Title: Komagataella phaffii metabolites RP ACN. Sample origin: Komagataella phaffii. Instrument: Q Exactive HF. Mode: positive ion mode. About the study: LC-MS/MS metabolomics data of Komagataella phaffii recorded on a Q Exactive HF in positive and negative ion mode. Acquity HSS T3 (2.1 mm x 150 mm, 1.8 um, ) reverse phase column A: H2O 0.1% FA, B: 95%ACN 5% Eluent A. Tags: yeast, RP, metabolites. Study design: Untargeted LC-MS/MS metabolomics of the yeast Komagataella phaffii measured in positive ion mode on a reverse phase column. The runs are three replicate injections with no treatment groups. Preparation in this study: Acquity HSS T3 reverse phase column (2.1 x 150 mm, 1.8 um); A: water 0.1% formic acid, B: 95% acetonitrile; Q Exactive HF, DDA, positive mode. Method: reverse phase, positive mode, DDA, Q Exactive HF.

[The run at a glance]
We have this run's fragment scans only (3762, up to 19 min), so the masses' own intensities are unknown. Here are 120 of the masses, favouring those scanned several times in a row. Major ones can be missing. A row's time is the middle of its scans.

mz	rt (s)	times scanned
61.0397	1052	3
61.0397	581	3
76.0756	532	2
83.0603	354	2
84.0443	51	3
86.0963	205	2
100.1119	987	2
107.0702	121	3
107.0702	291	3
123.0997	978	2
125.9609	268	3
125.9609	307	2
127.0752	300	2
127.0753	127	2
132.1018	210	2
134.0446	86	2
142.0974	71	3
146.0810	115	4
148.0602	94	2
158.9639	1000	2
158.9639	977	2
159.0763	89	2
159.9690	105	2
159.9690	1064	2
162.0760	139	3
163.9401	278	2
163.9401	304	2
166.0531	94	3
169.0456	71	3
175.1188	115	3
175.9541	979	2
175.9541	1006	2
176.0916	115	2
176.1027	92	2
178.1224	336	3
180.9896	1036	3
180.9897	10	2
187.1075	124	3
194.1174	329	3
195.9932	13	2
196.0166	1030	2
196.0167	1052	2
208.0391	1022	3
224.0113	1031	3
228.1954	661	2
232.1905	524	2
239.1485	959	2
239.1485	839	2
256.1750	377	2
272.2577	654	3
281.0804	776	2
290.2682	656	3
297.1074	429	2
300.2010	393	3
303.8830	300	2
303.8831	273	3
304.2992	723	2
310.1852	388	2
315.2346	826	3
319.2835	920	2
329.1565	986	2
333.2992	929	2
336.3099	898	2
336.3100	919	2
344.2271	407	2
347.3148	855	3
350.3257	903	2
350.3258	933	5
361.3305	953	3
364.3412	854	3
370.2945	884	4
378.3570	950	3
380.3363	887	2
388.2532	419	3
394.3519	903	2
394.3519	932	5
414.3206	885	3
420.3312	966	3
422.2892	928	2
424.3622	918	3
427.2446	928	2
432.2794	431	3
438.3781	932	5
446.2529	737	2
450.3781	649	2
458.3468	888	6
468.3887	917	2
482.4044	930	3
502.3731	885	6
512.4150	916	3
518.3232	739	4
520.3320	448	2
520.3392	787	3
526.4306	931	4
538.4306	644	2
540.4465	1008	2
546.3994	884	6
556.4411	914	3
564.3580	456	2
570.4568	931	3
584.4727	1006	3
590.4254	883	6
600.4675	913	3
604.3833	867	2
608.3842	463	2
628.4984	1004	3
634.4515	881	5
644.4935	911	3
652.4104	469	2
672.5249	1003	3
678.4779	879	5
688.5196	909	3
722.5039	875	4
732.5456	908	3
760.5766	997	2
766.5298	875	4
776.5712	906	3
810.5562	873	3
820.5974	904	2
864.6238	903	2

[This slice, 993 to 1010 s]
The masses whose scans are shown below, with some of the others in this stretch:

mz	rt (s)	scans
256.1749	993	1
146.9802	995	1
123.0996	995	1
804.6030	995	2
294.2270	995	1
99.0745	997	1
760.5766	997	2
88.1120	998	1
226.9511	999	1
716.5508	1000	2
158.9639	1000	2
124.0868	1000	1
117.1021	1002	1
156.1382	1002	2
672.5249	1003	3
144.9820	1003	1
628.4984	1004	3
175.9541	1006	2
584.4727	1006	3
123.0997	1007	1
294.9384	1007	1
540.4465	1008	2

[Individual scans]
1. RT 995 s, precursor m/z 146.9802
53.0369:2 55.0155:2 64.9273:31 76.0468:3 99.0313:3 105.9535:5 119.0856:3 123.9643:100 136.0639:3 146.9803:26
Likely magnesium adduct ion: MgC2H4N2O2Cl+. Confidence 0.69.

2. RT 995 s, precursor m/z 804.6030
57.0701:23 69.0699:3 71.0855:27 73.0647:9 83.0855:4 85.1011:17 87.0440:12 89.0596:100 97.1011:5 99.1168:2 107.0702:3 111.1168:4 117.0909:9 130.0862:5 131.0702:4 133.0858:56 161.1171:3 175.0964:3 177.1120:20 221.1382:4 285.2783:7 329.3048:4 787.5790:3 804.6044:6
[M+NH4]+ of C40H82O14; a weak lead is CCCCCCCCCCCCCCOCCOCCOCCOCCOCCOCCOCCOCCOCCOCCOCCOCCOCCO or something close to it. Confidence 0.52. Likely class: Organooxygen compounds.
Peak formulas, by exact mass:
804.6044 C40H86NO14+ precursor
329.3048 C20H41O3+
285.2783 C18H37O2+
177.1120 C8H17O4+
133.0858 C6H13O3+
131.0702 C6H11O3+
117.0909 C6H13O2+
97.1011 C7H13+
89.0596 C4H9O2+
87.0440 C4H7O2+
85.1011 C6H13+
83.0855 C6H11+
73.0647 C4H9O+
71.0855 C5H11+
57.0701 C4H9+

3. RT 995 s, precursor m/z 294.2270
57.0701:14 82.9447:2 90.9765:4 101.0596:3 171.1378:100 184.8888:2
The ion is C14H32NO5+. Much of the strong signal is not assigned to this ion.

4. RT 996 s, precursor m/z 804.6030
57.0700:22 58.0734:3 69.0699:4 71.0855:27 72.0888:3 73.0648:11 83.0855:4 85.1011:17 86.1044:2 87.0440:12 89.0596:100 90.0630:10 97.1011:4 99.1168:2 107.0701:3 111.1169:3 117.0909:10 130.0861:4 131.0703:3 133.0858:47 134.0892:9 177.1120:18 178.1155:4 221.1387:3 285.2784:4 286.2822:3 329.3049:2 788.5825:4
[M+NH4]+ of C40H82O14; a weak lead is CCCCCCCCCCCCCCOCCOCCOCCOCCOCCOCCOCCOCCOCCOCCOCCOCCOCCO or something close to it. Confidence 0.51. Likely class: Organooxygen compounds.
Peak formulas, by exact mass:
177.1120 C8H17O4+
133.0858 C6H13O3+
117.0909 C6H13O2+
97.1011 C7H13+
89.0596 C4H9O2+
87.0440 C4H7O2+
85.1011 C6H13+
73.0648 C4H9O+
71.0855 C5H11+
57.0700 C4H9+

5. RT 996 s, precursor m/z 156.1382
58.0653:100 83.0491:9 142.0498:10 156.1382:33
Likely Triacetonamine, CC1(C)CC(=O)CC(C)(C)N1 (C9H17NO, [M+H]+). Confidence 0.85.
Peak formulas, by exact mass:
156.1382 C9H18NO+ precursor
83.0491 C5H7O+ (C4H11N lost)
58.0653 C3H8N+ (C6H10O lost)
Candidates for C9H17NO [M+H]+, with the chance of each:
Triacetonamine, CC1(C)CC(=O)CC(C)(C)N1 (85%)
not listed (15%)

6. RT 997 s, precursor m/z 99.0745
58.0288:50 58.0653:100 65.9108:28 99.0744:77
Best ion formula, uncertain: C4H8N3+. The selected precursor is its M+1 isotope peak. Confidence 0.78.

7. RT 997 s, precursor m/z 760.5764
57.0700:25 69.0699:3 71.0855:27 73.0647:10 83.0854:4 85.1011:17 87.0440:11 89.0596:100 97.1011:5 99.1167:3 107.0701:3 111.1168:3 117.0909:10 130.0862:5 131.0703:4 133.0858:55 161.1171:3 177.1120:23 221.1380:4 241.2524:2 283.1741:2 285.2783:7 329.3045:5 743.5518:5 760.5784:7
[M+NH4]+ of C38H78O13; a weak lead is CCCCCCCCCCCCCCOCCOCCOCCOCCOCCOCCOCCOCCOCCOCCOCCOCCO or something close to it. Confidence 0.53. Likely class: Organooxygen compounds.
Peak formulas, by exact mass:
760.5784 C38H82NO13+ precursor
743.5518 C38H79O13+ (NH3 lost)
329.3045 C20H41O3+
285.2783 C18H37O2+
221.1380 C10H21O5+
177.1120 C8H17O4+
133.0858 C6H13O3+
117.0909 C6H13O2+
97.1011 C7H13+
89.0596 C4H9O2+
87.0440 C4H7O2+
85.1011 C6H13+
83.0854 C6H11+
73.0647 C4H9O+
71.0855 C5H11+
57.0700 C4H9+

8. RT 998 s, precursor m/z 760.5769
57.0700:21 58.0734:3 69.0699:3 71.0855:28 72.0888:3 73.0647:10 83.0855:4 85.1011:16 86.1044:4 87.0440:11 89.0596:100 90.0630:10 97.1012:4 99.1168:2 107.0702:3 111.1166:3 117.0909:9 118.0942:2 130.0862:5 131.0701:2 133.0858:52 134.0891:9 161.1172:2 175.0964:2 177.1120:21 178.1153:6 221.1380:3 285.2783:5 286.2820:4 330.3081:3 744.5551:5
[M+NH4]+ of C38H78O13; a weak lead is CCCCCCCCCCCCCCOCCOCCOCCOCCOCCOCCOCCOCCOCCOCCOCCOCCO or something close to it. Confidence 0.52. Likely class: Organooxygen compounds.
Peak formulas, by exact mass:
285.2783 C18H37O2+
177.1120 C8H17O4+
133.0858 C6H13O3+
117.0909 C6H13O2+
97.1012 C7H13+
89.0596 C4H9O2+
87.0440 C4H7O2+
85.1011 C6H13+
73.0647 C4H9O+
71.0855 C5H11+
57.0700 C4H9+

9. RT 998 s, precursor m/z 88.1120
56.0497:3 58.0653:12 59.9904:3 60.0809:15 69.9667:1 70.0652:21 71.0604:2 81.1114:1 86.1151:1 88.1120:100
Ion C5H14N+, likely [M+H]+ of C5H13N; structure open.

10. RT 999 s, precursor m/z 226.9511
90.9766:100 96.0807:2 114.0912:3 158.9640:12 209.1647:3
Reads as salt cluster ion. Confidence 0.65.

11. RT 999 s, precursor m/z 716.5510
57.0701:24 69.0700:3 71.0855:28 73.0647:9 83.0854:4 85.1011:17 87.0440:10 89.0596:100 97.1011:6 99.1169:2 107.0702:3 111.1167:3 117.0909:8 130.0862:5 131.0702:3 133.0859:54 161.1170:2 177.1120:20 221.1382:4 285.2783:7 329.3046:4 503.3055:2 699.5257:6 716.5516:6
[M+NH4]+ of C36H74O12; a weak lead is CCCCCCCCCCCCCCOCCOCCOCCOCCOCCOCCOCCOCCOCCOCCOCCO or something close to it. Confidence 0.56. Likely class: Organooxygen compounds.
Peak formulas, by exact mass:
716.5516 C36H78NO12+ precursor
699.5257 C36H75O12+ (NH3 lost)
329.3046 C20H41O3+
285.2783 C18H37O2+
177.1120 C8H17O4+
133.0859 C6H13O3+
117.0909 C6H13O2+
97.1011 C7H13+
89.0596 C4H9O2+
87.0440 C4H7O2+
85.1011 C6H13+
83.0854 C6H11+
73.0647 C4H9O+
71.0855 C5H11+
57.0701 C4H9+

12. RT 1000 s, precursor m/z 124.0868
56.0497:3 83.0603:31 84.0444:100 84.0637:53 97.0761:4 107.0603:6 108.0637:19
The ion is C6H10N3+. Much of the strong signal is not assigned to this ion.

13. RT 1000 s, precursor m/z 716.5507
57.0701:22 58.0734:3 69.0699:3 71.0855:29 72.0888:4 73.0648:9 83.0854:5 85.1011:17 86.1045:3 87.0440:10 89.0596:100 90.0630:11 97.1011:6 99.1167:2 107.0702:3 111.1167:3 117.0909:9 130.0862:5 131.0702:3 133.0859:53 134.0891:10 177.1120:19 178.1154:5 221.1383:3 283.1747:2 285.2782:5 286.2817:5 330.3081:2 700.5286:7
[M+NH4]+ of C36H74O12; a weak lead is CCCCCCCCCCCCCCOCCOCCOCCOCCOCCOCCOCCOCCOCCOCCOCCO or something close to it. Confidence 0.55. Likely class: Organooxygen compounds.
Peak formulas, by exact mass:
285.2782 C18H37O2+
177.1120 C8H17O4+
133.0859 C6H13O3+
117.0909 C6H13O2+
97.1011 C7H13+
89.0596 C4H9O2+
87.0440 C4H7O2+
85.1011 C6H13+
83.0854 C6H11+
73.0648 C4H9O+
71.0855 C5H11+
57.0701 C4H9+

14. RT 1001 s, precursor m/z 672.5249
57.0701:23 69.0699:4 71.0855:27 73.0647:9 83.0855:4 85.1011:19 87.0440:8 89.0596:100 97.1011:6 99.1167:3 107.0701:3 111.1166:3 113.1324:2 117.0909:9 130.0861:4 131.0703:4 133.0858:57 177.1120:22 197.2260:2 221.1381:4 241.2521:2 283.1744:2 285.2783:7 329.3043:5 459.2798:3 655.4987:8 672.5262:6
[M+NH4]+ of C34H70O11; a weak lead is CCCCCCCCCCCCCCOCCOCCOCCOCCOCCOCCOCCOCCOCCOCCO or something close to it. Confidence 0.59. Likely class: Organooxygen compounds.
Peak formulas, by exact mass:
672.5262 C34H74NO11+ precursor
655.4987 C34H71O11+ (NH3 lost)
329.3043 C20H41O3+
285.2783 C18H37O2+
177.1120 C8H17O4+
133.0858 C6H13O3+
117.0909 C6H13O2+
97.1011 C7H13+
89.0596 C4H9O2+
87.0440 C4H7O2+
85.1011 C6H13+
83.0855 C6H11+
73.0647 C4H9O+
71.0855 C5H11+
57.0701 C4H9+

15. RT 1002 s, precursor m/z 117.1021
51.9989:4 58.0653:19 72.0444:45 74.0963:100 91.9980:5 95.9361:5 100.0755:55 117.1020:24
Likely 1,1-diethylurea, CCN(CC)C(N)=O (C5H12N2O, [M+H]+). Confidence 0.74.
Peak formulas, by exact mass:
117.1020 C5H13N2O+ precursor
100.0755 C5H10NO+ (NH3 lost)
74.0963 C4H12N+ (HNCO lost)
72.0444 C3H6NO+ (C2H7N lost)
58.0653 C3H8N+ (C2H5NO lost)
Candidates for C5H12N2O [M+H]+, with the chance of each:
1,1-diethylurea, CCN(CC)C(N)=O (74%)
not listed (26%)

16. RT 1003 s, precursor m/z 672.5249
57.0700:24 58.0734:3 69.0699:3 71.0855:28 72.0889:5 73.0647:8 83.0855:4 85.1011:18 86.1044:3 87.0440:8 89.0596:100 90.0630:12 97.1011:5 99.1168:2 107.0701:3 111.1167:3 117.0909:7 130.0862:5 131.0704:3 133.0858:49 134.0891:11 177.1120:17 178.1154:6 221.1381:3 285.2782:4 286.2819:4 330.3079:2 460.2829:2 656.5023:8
[M+NH4]+ of C34H70O11; a weak lead is CCCCCCCCCCCCCCOCCOCCOCCOCCOCCOCCOCCOCCOCCOCCO or something close to it. Confidence 0.58. Likely class: Organooxygen compounds.
Peak formulas, by exact mass:
177.1120 C8H17O4+
133.0858 C6H13O3+
117.0909 C6H13O2+
97.1011 C7H13+
89.0596 C4H9O2+
87.0440 C4H7O2+
85.1011 C6H13+
73.0647 C4H9O+
71.0855 C5H11+
57.0700 C4H9+

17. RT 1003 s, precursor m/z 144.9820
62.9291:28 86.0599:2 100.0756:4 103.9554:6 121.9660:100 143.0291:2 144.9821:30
Reads as inorganic or metal-containing ion. This scan alone may not settle the call. Confidence 0.78.

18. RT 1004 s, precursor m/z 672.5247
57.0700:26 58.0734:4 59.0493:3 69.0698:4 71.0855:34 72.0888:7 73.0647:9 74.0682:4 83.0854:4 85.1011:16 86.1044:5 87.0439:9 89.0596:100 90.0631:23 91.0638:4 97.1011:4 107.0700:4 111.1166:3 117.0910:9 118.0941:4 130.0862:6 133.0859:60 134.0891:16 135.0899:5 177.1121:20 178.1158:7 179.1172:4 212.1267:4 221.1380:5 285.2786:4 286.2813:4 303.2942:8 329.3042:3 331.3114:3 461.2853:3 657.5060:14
[M+NH4]+ of C34H70O11; a weak lead is CCCCCCCCCCCCCCOCCOCCOCCOCCOCCOCCOCCOCCOCCOCCO or something close to it. Confidence 0.56. Likely class: Organooxygen compounds.
Peak formulas, by exact mass:
221.1380 C10H21O5+
177.1121 C8H17O4+
133.0859 C6H13O3+
117.0910 C6H13O2+
97.1011 C7H13+
89.0596 C4H9O2+
87.0439 C4H7O2+
85.1011 C6H13+
73.0647 C4H9O+
71.0855 C5H11+
69.0698 C5H9+
57.0700 C4H9+

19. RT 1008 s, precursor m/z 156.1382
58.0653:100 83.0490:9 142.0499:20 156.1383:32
Likely Triacetonamine, CC1(C)CC(=O)CC(C)(C)N1 (C9H17NO, [M+H]+). Confidence 0.80.
Peak formulas, by exact mass:
156.1383 C9H18NO+ precursor
83.0490 C5H7O+ (C4H11N lost)
58.0653 C3H8N+ (C6H10O lost)
Candidates for C9H17NO [M+H]+, with the chance of each:
Triacetonamine, CC1(C)CC(=O)CC(C)(C)N1 (80%)
not listed (20%)

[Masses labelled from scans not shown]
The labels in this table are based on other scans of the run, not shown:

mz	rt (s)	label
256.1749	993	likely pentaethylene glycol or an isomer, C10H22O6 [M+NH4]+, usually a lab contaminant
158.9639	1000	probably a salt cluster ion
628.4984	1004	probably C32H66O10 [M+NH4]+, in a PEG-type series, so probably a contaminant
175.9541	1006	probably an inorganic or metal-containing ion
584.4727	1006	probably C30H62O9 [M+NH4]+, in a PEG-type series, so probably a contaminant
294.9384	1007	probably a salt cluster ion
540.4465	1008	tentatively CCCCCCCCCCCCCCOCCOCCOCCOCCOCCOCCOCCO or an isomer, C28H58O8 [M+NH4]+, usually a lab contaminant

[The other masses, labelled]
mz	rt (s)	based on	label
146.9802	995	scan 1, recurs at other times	probably a magnesium adduct ion (perhaps background, or a peak's tail)
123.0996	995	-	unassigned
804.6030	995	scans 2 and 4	tentatively CCCCCCCCCCCCCCOCCOCCOCCOCCOCCOCCOCCOCCOCCOCCOCCOCCOCCO or an isomer, C40H82O14 [M+NH4]+, usually a lab contaminant
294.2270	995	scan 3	probably C14H32NO5+ (the spectrum may be mixed)
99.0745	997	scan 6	perhaps an isotope peak of C4H8N3+
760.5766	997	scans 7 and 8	tentatively CCCCCCCCCCCCCCOCCOCCOCCOCCOCCOCCOCCOCCOCCOCCOCCOCCO or an isomer, C38H78O13 [M+NH4]+, usually a lab contaminant
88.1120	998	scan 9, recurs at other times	probably C5H13N [M+H]+ (perhaps background, or a peak's tail)
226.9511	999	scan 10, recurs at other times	probably a salt cluster ion (perhaps background, or a peak's tail)
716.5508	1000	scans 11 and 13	tentatively CCCCCCCCCCCCCCOCCOCCOCCOCCOCCOCCOCCOCCOCCOCCOCCO or an isomer, C36H74O12 [M+NH4]+, usually a lab contaminant
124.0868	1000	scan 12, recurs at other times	probably C6H10N3+ (the spectrum may be mixed) (perhaps background, or a peak's tail)
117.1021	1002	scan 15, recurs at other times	likely 1,1-diethylurea, C5H12N2O [M+H]+, usually a lab contaminant (perhaps background, or a peak's tail)
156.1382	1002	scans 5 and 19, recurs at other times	likely Triacetonamine, C9H17NO [M+H]+, usually a lab contaminant (perhaps background, or a peak's tail)
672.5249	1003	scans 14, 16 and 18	tentatively CCCCCCCCCCCCCCOCCOCCOCCOCCOCCOCCOCCOCCOCCOCCO or an isomer, C34H70O11 [M+NH4]+, usually a lab contaminant
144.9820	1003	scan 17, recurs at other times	probably an inorganic or metal-containing ion (perhaps background, or a peak's tail)
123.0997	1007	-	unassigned